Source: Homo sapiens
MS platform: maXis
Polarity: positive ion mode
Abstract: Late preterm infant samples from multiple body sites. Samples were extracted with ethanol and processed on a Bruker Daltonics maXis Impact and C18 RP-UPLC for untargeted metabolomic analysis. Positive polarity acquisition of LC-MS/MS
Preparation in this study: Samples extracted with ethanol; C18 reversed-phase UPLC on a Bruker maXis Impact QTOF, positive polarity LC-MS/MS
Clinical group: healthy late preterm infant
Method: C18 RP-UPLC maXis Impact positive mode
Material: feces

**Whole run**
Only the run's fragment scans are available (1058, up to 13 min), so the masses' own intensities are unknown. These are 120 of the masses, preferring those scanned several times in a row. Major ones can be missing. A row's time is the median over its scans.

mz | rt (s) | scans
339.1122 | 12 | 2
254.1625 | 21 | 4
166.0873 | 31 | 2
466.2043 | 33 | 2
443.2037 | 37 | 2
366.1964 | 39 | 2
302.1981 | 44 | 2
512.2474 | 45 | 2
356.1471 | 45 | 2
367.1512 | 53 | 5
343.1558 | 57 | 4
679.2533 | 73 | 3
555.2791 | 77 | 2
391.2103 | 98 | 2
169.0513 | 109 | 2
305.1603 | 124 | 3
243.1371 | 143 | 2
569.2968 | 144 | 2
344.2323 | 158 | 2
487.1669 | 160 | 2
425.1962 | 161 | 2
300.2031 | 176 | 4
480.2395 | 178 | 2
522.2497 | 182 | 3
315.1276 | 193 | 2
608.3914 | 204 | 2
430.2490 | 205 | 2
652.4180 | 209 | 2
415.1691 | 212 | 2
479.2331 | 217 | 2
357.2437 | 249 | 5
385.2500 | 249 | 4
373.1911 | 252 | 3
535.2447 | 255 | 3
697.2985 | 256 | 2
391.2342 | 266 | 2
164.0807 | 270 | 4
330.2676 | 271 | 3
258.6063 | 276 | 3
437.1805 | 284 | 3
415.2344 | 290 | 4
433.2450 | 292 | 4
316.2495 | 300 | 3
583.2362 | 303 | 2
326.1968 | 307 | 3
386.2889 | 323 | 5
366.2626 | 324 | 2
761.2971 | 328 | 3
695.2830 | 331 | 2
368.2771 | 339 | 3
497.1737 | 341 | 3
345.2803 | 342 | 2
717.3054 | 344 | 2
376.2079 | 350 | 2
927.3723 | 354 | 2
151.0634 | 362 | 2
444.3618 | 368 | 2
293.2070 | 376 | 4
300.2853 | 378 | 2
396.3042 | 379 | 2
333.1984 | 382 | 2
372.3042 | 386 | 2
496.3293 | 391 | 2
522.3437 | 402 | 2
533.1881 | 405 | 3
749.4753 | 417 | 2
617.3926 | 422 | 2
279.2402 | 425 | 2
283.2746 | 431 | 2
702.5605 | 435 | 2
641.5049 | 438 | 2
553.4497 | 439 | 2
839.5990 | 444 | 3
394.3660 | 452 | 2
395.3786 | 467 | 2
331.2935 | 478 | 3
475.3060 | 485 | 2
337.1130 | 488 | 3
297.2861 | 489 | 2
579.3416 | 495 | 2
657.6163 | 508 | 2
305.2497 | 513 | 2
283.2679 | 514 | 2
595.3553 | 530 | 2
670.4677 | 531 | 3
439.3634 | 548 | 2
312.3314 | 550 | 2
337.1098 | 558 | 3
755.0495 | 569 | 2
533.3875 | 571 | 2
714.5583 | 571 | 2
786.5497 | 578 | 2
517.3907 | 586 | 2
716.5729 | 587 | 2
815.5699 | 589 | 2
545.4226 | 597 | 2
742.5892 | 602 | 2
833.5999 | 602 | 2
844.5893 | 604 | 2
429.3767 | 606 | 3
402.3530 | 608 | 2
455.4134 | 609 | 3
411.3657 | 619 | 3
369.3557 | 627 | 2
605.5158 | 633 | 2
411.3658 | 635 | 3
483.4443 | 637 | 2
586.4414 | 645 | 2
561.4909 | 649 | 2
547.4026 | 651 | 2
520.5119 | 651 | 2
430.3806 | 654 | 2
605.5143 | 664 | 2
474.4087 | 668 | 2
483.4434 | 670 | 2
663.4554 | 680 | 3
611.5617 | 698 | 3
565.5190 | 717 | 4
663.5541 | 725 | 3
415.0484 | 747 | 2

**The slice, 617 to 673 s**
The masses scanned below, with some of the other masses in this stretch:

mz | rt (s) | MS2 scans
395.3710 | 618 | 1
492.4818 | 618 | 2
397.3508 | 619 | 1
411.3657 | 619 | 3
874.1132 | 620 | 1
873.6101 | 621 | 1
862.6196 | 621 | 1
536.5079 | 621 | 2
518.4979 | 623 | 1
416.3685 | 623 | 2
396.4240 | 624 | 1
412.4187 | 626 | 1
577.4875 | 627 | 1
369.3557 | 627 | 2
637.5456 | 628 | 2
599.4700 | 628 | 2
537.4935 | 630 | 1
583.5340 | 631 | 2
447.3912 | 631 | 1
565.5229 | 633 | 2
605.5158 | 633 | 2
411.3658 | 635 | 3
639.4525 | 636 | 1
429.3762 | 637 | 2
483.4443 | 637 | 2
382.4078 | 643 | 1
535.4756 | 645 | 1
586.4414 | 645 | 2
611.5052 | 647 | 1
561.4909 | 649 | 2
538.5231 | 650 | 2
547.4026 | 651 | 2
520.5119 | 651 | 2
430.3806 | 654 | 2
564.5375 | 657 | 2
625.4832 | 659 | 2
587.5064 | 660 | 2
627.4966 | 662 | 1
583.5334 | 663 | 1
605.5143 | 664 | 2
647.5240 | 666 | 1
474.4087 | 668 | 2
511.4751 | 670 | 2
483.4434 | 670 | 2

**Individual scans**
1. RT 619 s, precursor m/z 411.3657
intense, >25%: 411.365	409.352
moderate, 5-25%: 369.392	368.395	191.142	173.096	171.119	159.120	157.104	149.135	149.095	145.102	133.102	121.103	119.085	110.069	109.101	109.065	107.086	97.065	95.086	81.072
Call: Tentative composition C29H47O+. Confidence 0.80. Likely class: Steroids and steroid derivatives.
Candidates for C29H46O [M+H]+, with the chance of each:
0.05 C=C(CCC(C)C1CCC2C3CCC4=CC(=O)CCC4(C)C3CCC12C)C(C)(C)C
0.04 CC=C(CCC(C)C1CCC2C3CCC4=CC(=O)CCC4(C)C3CCC12C)C(C)C
0.03 Stigmasta-7,22E,25-trien-3beta-ol, C=C(C)C(C=CC(C)C1CCC2C3=CCC4CC(O)CCC4(C)C3CCC21C)CC
0.88 something else
Peak formulas, by exact mass:
m/z 411.365 precursor
m/z 191.142 C13H19O+
m/z 173.096 C12H13O+
m/z 171.119 C13H15+
m/z 149.135 C11H17+
m/z 149.095 C10H13O+
m/z 145.102 C11H13+
m/z 133.102 C10H13+
m/z 121.103 C9H13+
m/z 119.085 C9H11+
m/z 109.101 C8H13+
m/z 109.065 C7H9O+
m/z 107.086 C8H11+
m/z 97.065 C6H9O+
m/z 95.086 C7H11+
m/z 81.072 C6H9+

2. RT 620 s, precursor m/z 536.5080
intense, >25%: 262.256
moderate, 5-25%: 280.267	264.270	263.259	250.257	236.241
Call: Tentatively the lipid Cer 34:2;O2 (C34H65NO3, [M+H]+). Confidence 0.54.
Peak formulas, by exact mass:
m/z 280.267 C18H34NO+
m/z 264.270 C18H34N+
m/z 262.256 C18H32N+
m/z 250.257 C17H32N+
m/z 236.241 C16H30N+

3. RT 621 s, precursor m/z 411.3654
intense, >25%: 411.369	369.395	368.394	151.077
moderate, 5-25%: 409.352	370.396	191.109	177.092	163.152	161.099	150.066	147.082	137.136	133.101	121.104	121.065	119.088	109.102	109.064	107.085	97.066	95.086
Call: Tentative composition C29H47O+. A better scan would help confirm this. Much of the strong signal is not assigned to this ion.

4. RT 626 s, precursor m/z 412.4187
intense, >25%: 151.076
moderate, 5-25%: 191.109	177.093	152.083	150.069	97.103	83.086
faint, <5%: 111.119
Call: Level 4: C26H53NO2 | [M+H]+.
Peak formulas, by exact mass:
m/z 111.119 C8H15+
m/z 97.103 C7H13+
m/z 83.086 C6H11+

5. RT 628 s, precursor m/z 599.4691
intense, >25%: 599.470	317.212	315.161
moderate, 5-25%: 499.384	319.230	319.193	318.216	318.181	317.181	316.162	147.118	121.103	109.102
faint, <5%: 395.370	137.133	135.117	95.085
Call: Tentative composition C36H64NaO5+. A better scan would help confirm this. Confidence 0.72.
Peak formulas, by exact mass:
m/z 599.470 precursor
m/z 147.118 C11H15+
m/z 137.133 C10H17+
m/z 135.117 C10H15+
m/z 121.103 C9H13+
m/z 109.102 C8H13+

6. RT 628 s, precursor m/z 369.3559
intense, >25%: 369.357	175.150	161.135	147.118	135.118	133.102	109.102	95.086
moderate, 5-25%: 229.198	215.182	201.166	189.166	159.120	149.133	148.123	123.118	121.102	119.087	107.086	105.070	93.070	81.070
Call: C27H45+; most likely C27H48O2 as [M+H-2H2O]+. No structure assigned. Confidence 0.84.
Candidates for C27H48O2 [M+H-2H2O]+, with the chance of each:
0.13 5-beta-cholestan-3-beta,6-beta-diol, CC(C)CCCC(C)C1CCC2C3CC(O)C4CC(O)CCC4(C)C3CCC12C
0.06 CC(C)CCCC(C)C1CCC2C3CCC4CC(O)CC(O)C4(C)C3CCC12C
0.05 5beta-cholestane-3alpha,7alpha-diol, CC(C)CCCC(C)C1CCC2C3C(O)CC4CC(O)CCC4(C)C3CCC12C
0.05 5alpha-Hydroxycholesterol, CC(C)CCCC(C)C1CCC2C3CCC4(O)CC(O)CCC4(C)C3CCC12C
0.71 something else
Peak formulas, by exact mass:
m/z 369.357 precursor
m/z 229.198 C17H25+
m/z 215.182 C16H23+
m/z 201.166 C15H21+
m/z 189.166 C14H21+
m/z 175.150 C13H19+
m/z 161.135 C12H17+
m/z 149.133 C11H17+
m/z 147.118 C11H15+
m/z 135.118 C10H15+
m/z 133.102 C10H13+
m/z 123.118 C9H15+
m/z 121.102 C9H13+
m/z 119.087 C9H11+
m/z 109.102 C8H13+
m/z 107.086 C8H11+
m/z 105.070 C8H9+
m/z 95.086 C7H11+
m/z 93.070 C7H9+
m/z 81.070 C6H9+

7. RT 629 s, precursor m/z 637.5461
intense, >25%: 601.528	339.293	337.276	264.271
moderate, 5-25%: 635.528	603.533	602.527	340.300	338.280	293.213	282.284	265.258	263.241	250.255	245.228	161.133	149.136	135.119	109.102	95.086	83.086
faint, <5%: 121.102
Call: Tentative composition C39H73O6+.
Peak formulas, by exact mass:
m/z 601.528 C39H69O4+
m/z 339.293 C21H39O3+
m/z 337.276 C21H37O3+
m/z 293.213 C18H29O3+
m/z 263.241 C18H31O+
m/z 245.228 C18H29+
m/z 161.133 C12H17+
m/z 135.119 C10H15+
m/z 121.102 C9H13+
m/z 109.102 C8H13+
m/z 95.086 C7H11+
m/z 83.086 C6H11+

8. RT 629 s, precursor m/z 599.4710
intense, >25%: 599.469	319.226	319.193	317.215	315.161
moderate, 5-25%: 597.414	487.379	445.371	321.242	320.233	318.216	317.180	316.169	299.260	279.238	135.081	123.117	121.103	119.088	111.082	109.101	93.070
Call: Tentative composition C36H64NaO5+. A better scan would help confirm this. Confidence 0.70.
Peak formulas, by exact mass:
m/z 599.469 precursor
m/z 317.215 C20H29O3+
m/z 299.260 C18H35O3+
m/z 135.081 C9H11O+
m/z 121.103 C9H13+
m/z 119.088 C9H11+
m/z 111.082 C7H11O+
m/z 93.070 C7H9+

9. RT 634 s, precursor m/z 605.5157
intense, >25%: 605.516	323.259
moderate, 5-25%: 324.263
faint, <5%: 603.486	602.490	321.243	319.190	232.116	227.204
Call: C36H70NaO5+; most likely C36H70O5 as [M+Na]+. No structure assigned. This ion alone may not settle the call. Confidence 0.91.
Peak formulas, by exact mass:
m/z 605.516 precursor
m/z 227.204 C14H27O2+

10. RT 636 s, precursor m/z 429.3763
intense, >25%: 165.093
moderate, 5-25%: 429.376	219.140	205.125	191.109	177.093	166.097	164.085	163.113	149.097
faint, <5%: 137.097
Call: C29H49O2+; most likely C29H48O2 as [M+H]+. No structure assigned. Confidence 0.74.
Peak formulas, by exact mass:
m/z 429.376 precursor
m/z 219.140 C14H19O2+
m/z 205.125 C13H17O2+
m/z 191.109 C12H15O2+
m/z 177.093 C11H13O2+
m/z 165.093 C10H13O2+
m/z 163.113 C11H15O+
m/z 149.097 C10H13O+
m/z 137.097 C9H13O+

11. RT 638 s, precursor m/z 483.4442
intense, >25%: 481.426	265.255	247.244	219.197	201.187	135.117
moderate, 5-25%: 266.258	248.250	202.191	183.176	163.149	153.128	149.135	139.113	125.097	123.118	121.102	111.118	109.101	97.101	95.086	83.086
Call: C30H59O4+; most likely C30H58O4 as [M+H]+. No structure assigned. Confidence 0.99.
Candidates for C30H58O4 [M+H]+, with the chance of each:
0.16 10-dodecanoyloxyoctadecanoic acid, CCCCCCCCCCCC(=O)OC(CCCCCCCC)CCCCCCCCC(=O)O
0.08 12-dodecanoyloxyoctadecanoic acid, CCCCCCCCCCCC(=O)OC(CCCCCC)CCCCCCCCCCC(=O)O
0.04 11-dodecanoyloxyoctadecanoic acid, CCCCCCCCCCCC(=O)OC(CCCCCCC)CCCCCCCCCC(=O)O
0.04 FAHFA 30:0, CCCCCCCCCCCC(=O)OC(CCCCCCCCC)CCCCCCCC(=O)O
0.03 13-dodecanoyloxyoctadecanoic acid, CCCCCCCCCCCC(=O)OC(CCCCC)CCCCCCCCCCCC(=O)O
0.65 something else
Peak formulas, by exact mass:
m/z 265.255 C18H33O+
m/z 247.244 C18H31+
m/z 219.197 C12H27O3+
m/z 201.187 C12H25O2+
m/z 183.176 C12H23O+
m/z 163.149 C12H19+
m/z 153.128 C10H17O+
m/z 149.135 C11H17+
m/z 139.113 C9H15O+
m/z 135.117 C10H15+
m/z 125.097 C8H13O+
m/z 123.118 C9H15+
m/z 121.102 C9H13+
m/z 111.118 C8H15+
m/z 109.101 C8H13+
m/z 97.101 C7H13+
m/z 95.086 C7H11+
m/z 83.086 C6H11+

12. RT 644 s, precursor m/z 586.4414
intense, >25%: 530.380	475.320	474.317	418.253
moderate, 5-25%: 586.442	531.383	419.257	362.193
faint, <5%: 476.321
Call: C36H61NO3P+; most likely C36H60NO3P as [M+H]+. No structure assigned. Confidence 0.82.
Candidates for C36H60NO3P [M+H]+, with the chance of each:
0.11 CCCCN(CCCC)P(=O)(Oc1ccc(C(C)(C)C)cc1C(C)(C)C)Oc1ccc(C(C)(C)C)cc1C(C)(C)C (in silico)
0.03 CC(C)(C)c1cc(C(C)(C)C)c(OP(N)(=O)Oc2c(C(C)(C)C)cc(C(C)(C)C)cc2C(C)(C)C)c(C(C)(C)C)c1 (in silico)
0.86 something else
Peak formulas, by exact mass:
m/z 586.442 precursor
m/z 530.380 C32H53NO3P+
m/z 474.317 C28H45NO3P+
m/z 418.253 C24H37NO3P+
m/z 362.193 C20H29NO3P+

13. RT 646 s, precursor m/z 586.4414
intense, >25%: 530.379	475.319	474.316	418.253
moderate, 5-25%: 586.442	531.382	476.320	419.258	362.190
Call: C36H61NO3P+; most likely C36H60NO3P as [M+H]+. No structure assigned. Confidence 0.82. Likely class: Benzene and substituted derivatives.
Candidates for C36H60NO3P [M+H]+, with the chance of each:
0.11 CCCCN(CCCC)P(=O)(Oc1ccc(C(C)(C)C)cc1C(C)(C)C)Oc1ccc(C(C)(C)C)cc1C(C)(C)C (in silico)
0.03 CC(C)(C)c1cc(C(C)(C)C)c(OP(N)(=O)Oc2c(C(C)(C)C)cc(C(C)(C)C)cc2C(C)(C)C)c(C(C)(C)C)c1 (in silico)
0.86 something else
Peak formulas, by exact mass:
m/z 586.442 precursor
m/z 530.379 C32H53NO3P+
m/z 474.316 C28H45NO3P+
m/z 418.253 C24H37NO3P+
m/z 362.190 C20H29NO3P+

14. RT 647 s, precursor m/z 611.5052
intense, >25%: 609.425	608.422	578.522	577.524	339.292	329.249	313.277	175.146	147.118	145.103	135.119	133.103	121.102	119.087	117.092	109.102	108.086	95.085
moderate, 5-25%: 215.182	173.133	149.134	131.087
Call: Low-mass fragments fit 149.134 C11H17+, 135.119 C10H15+, 109.102 C8H13+.

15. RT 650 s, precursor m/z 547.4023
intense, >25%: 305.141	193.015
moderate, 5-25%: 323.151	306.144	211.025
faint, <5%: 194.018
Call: C33H55O6+; most likely C33H54O6 as [M+H]+. No structure assigned. Confidence 0.99.
Candidates for C33H54O6 [M+H]+, with the chance of each:
0.27 Tris(2-ethylhexyl)trimellitate, CCCCC(CC)COC(=O)c1ccc(C(=O)OCC(CC)CCCC)c(C(=O)OCC(CC)CCCC)c1
0.19 trioctyl benzene-1,2,4-tricarboxylate, CCCCCCCCOC(=O)c1ccc(C(=O)OCCCCCCCC)c(C(=O)OCCCCCCCC)c1
0.05 tris(6-methylheptyl) benzene-1,2,4-tricarboxylate, CC(C)CCCCCOC(=O)c1ccc(C(=O)OCCCCCC(C)C)c(C(=O)OCCCCCC(C)C)c1
0.04 trioctan-2-yl benzene-1,2,4-tricarboxylate, CCCCCCC(C)OC(=O)c1ccc(C(=O)OC(C)CCCCCC)c(C(=O)OC(C)CCCCCC)c1
0.45 something else
Peak formulas, by exact mass:
m/z 323.151 C17H23O6+
m/z 305.141 C17H21O5+
m/z 211.025 C9H7O6+
m/z 193.015 C9H5O5+

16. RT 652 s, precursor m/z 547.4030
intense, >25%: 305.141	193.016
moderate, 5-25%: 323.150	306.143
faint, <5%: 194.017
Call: C33H55O6+; most likely C33H54O6 as [M+H]+. No structure assigned. Confidence 0.97. Likely class: Benzene and substituted derivatives.
Candidates for C33H54O6 [M+H]+, with the chance of each:
0.27 Tris(2-ethylhexyl)trimellitate, CCCCC(CC)COC(=O)c1ccc(C(=O)OCC(CC)CCCC)c(C(=O)OCC(CC)CCCC)c1
0.19 trioctyl benzene-1,2,4-tricarboxylate, CCCCCCCCOC(=O)c1ccc(C(=O)OCCCCCCCC)c(C(=O)OCCCCCCCC)c1
0.05 tris(6-methylheptyl) benzene-1,2,4-tricarboxylate, CC(C)CCCCCOC(=O)c1ccc(C(=O)OCCCCCC(C)C)c(C(=O)OCCCCCC(C)C)c1
0.04 trioctan-2-yl benzene-1,2,4-tricarboxylate, CCCCCCC(C)OC(=O)c1ccc(C(=O)OC(C)CCCCCC)c(C(=O)OC(C)CCCCCC)c1
0.45 something else
Peak formulas, by exact mass:
m/z 323.150 C17H23O6+
m/z 305.141 C17H21O5+
m/z 193.016 C9H5O5+

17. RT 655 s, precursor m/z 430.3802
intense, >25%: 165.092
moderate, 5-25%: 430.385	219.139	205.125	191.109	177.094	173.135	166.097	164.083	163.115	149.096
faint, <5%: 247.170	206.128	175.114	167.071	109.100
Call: Tentative formulas, best first: C27H48N3O+ 0.14.

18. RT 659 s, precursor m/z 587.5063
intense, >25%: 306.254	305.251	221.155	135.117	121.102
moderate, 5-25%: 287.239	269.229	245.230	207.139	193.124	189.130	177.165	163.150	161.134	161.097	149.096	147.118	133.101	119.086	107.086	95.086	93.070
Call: Ion formula C38H67O4+; adduct and structure open. Confidence 1.00.
Peak formulas, by exact mass:
m/z 305.251 C20H33O2+
m/z 287.239 C20H31O+
m/z 269.229 C20H29+
m/z 245.230 C18H29+
m/z 221.155 C14H21O2+
m/z 207.139 C13H19O2+
m/z 193.124 C12H17O2+
m/z 189.130 C13H17O+
m/z 177.165 C13H21+
m/z 163.150 C12H19+
m/z 161.134 C12H17+
m/z 161.097 C11H13O+
m/z 149.096 C10H13O+
m/z 147.118 C11H15+
m/z 135.117 C10H15+
m/z 133.101 C10H13+
m/z 121.102 C9H13+
m/z 119.086 C9H11+
m/z 107.086 C8H11+
m/z 95.086 C7H11+
m/z 93.070 C7H9+

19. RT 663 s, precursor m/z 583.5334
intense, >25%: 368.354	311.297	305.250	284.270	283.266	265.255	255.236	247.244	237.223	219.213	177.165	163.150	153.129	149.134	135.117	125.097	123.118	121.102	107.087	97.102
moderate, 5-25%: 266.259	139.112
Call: Tentative formulas, best first: C36H71O5+ 0.82. The first would be C36H70O5 as [M+H]+. Assuming C36H71O5+: fragments: 311.297 C20H39O2+, 305.250 C20H33O2+, 283.266 C18H35O2+, 265.255 C18H33O+, 255.236 C16H31O2+, 247.244 C18H31+, 237.223 C16H29O+, 219.213 C16H27+, 177.165 C13H21+, 163.150 C12H19+, 153.129 C10H17O+, 149.134 C11H17+, 139.112 C9H15O+, 135.117 C10H15+, 125.097 C8H13O+, 123.118 C9H15+, 121.102 C9H13+, 107.087 C8H11+, 97.102 C7H13+.

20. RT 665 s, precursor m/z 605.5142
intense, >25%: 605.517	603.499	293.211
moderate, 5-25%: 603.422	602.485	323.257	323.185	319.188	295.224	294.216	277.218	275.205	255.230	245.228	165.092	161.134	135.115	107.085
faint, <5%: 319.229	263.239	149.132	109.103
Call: Low-mass fragments fit 109.103 C8H13+. Tentative formulas, best first: C33H69N2O7+ 0.22.

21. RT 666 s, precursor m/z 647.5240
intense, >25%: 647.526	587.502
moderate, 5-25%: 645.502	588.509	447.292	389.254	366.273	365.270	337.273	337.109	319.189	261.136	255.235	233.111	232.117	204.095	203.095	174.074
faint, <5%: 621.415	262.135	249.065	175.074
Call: Losses from the precursor: C2H4O2 to 587.502. Tentative formulas, best first: C35H71N2O8+ 0.11.

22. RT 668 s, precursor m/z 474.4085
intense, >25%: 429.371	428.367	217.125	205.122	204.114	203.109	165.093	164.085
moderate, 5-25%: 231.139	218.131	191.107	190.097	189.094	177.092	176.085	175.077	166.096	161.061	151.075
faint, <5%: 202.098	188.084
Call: Losses from the precursor: C2H6O to 428.367. Tentative formulas, best first: C29H52N3O2+ 0.26.

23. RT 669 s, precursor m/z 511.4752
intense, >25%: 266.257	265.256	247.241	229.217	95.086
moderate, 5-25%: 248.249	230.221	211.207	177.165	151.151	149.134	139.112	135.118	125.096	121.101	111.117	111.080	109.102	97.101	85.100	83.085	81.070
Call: Ion formula C32H63O4+; adduct and structure open. A better scan would help confirm this. Confidence 0.98.
Peak formulas, by exact mass:
m/z 265.256 C18H33O+
m/z 247.241 C18H31+
m/z 229.217 C14H29O2+
m/z 211.207 C14H27O+
m/z 177.165 C13H21+
m/z 149.134 C11H17+
m/z 139.112 C9H15O+
m/z 135.118 C10H15+
m/z 125.096 C8H13O+
m/z 121.101 C9H13+
m/z 111.117 C8H15+
m/z 111.080 C7H11O+
m/z 109.102 C8H13+
m/z 97.101 C7H13+
m/z 95.086 C7H11+
m/z 85.100 C6H13+
m/z 83.085 C6H11+
m/z 81.070 C6H9+

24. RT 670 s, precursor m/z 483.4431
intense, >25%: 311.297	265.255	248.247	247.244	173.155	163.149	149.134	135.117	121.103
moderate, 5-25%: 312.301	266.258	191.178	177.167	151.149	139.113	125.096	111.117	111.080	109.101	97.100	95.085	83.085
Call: C30H59O4+; most likely C30H58O4 as [M+H]+. No structure assigned. Confidence 0.92.
Candidates for C30H58O4 [M+H]+, with the chance of each:
0.16 10-dodecanoyloxyoctadecanoic acid, CCCCCCCCCCCC(=O)OC(CCCCCCCC)CCCCCCCCC(=O)O
0.08 12-dodecanoyloxyoctadecanoic acid, CCCCCCCCCCCC(=O)OC(CCCCCC)CCCCCCCCCCC(=O)O
0.04 11-dodecanoyloxyoctadecanoic acid, CCCCCCCCCCCC(=O)OC(CCCCCCC)CCCCCCCCCC(=O)O
0.04 FAHFA 30:0, CCCCCCCCCCCC(=O)OC(CCCCCCCCC)CCCCCCCC(=O)O
0.03 13-dodecanoyloxyoctadecanoic acid, CCCCCCCCCCCC(=O)OC(CCCCC)CCCCCCCCCCCC(=O)O
0.65 something else
Peak formulas, by exact mass:
m/z 311.297 C20H39O2+
m/z 265.255 C18H33O+
m/z 247.244 C18H31+
m/z 177.167 C13H21+
m/z 173.155 C10H21O2+
m/z 163.149 C12H19+
m/z 151.149 C11H19+
m/z 149.134 C11H17+
m/z 139.113 C9H15O+
m/z 135.117 C10H15+
m/z 125.096 C8H13O+
m/z 121.103 C9H13+
m/z 111.117 C8H15+
m/z 111.080 C7H11O+
m/z 109.101 C8H13+
m/z 97.100 C7H13+
m/z 95.085 C7H11+
m/z 83.085 C6H11+

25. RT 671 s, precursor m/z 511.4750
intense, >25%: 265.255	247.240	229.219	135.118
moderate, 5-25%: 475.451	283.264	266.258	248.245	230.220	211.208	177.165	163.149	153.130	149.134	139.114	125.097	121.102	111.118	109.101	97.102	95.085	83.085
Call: Ion formula C32H63O4+; adduct and structure open. Confidence 1.00.
Peak formulas, by exact mass:
m/z 475.451 C32H59O2+
m/z 283.264 C18H35O2+
m/z 265.255 C18H33O+
m/z 229.219 C14H29O2+
m/z 211.208 C14H27O+
m/z 177.165 C13H21+
m/z 163.149 C12H19+
m/z 149.134 C11H17+
m/z 139.114 C9H15O+
m/z 135.118 C10H15+
m/z 125.097 C8H13O+
m/z 121.102 C9H13+
m/z 111.118 C8H15+
m/z 109.101 C8H13+
m/z 97.102 C7H13+
m/z 95.085 C7H11+
m/z 83.085 C6H11+

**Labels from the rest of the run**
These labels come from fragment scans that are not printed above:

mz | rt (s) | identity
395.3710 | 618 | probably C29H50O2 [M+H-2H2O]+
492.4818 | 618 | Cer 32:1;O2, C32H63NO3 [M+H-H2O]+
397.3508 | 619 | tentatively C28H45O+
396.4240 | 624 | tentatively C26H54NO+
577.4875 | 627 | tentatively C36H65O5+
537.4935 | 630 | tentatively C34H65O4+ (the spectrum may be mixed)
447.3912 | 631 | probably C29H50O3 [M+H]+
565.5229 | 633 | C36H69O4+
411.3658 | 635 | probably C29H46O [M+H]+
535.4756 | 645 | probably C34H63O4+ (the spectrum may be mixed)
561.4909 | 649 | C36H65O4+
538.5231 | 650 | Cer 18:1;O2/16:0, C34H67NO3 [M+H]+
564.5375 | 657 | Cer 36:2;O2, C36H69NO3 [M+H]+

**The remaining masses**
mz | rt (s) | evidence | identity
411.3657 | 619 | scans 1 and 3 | tentatively C29H47O+
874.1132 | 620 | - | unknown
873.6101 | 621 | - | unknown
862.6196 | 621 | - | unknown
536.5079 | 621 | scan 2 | tentatively Cer 34:2;O2, C34H65NO3 [M+H]+
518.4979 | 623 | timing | probably [M+H-H2O]+ of the molecule that gives 536.5079 (tentatively Cer 34:2;O2)
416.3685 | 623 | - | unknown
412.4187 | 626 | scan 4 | probably C26H53NO2 [M+H]+
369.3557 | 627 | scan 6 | probably C27H48O2 [M+H-2H2O]+
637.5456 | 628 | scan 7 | tentatively C39H73O6+
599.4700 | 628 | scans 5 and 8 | tentatively C36H64NaO5+
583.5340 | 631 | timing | probably [M+H]+ of the molecule that gives 605.5158 (C36H70O5)
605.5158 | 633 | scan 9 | probably C36H70O5 [M+Na]+
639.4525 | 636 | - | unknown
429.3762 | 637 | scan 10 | probably C29H48O2 [M+H]+
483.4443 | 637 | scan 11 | probably C30H58O4 [M+H]+
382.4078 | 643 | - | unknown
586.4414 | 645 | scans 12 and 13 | probably C36H60NO3P [M+H]+
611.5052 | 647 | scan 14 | unknown
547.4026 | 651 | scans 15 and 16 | probably C33H54O6 [M+H]+
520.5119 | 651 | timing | probably [M+H-H2O]+ of the molecule that gives 538.5231 (Cer 18:1;O2/16:0)
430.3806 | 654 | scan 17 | unknown
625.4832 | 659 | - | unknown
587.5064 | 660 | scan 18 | C38H67O4+
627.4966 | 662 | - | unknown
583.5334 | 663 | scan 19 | unknown
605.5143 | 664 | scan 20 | unknown
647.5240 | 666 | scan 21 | unknown
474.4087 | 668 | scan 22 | unknown
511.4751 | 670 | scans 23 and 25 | probably C32H63O4+
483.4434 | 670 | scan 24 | probably C30H58O4 [M+H]+

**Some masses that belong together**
- At 621 s, 2 masses probably come from one molecule, tentatively Cer 34:2;O2 (C34H65NO3): 536.5079 [M+H]+ and 518.4979 [M+H-H2O]+.
- At 633 s, 2 masses probably come from one molecule, C36H70O5: 605.5158 [M+Na]+ and 583.5340 [M+H]+.
- At 650 s, 2 masses probably come from one molecule, Cer 18:1;O2/16:0 (C34H67NO3): 538.5231 [M+H]+ and 520.5119 [M+H-H2O]+.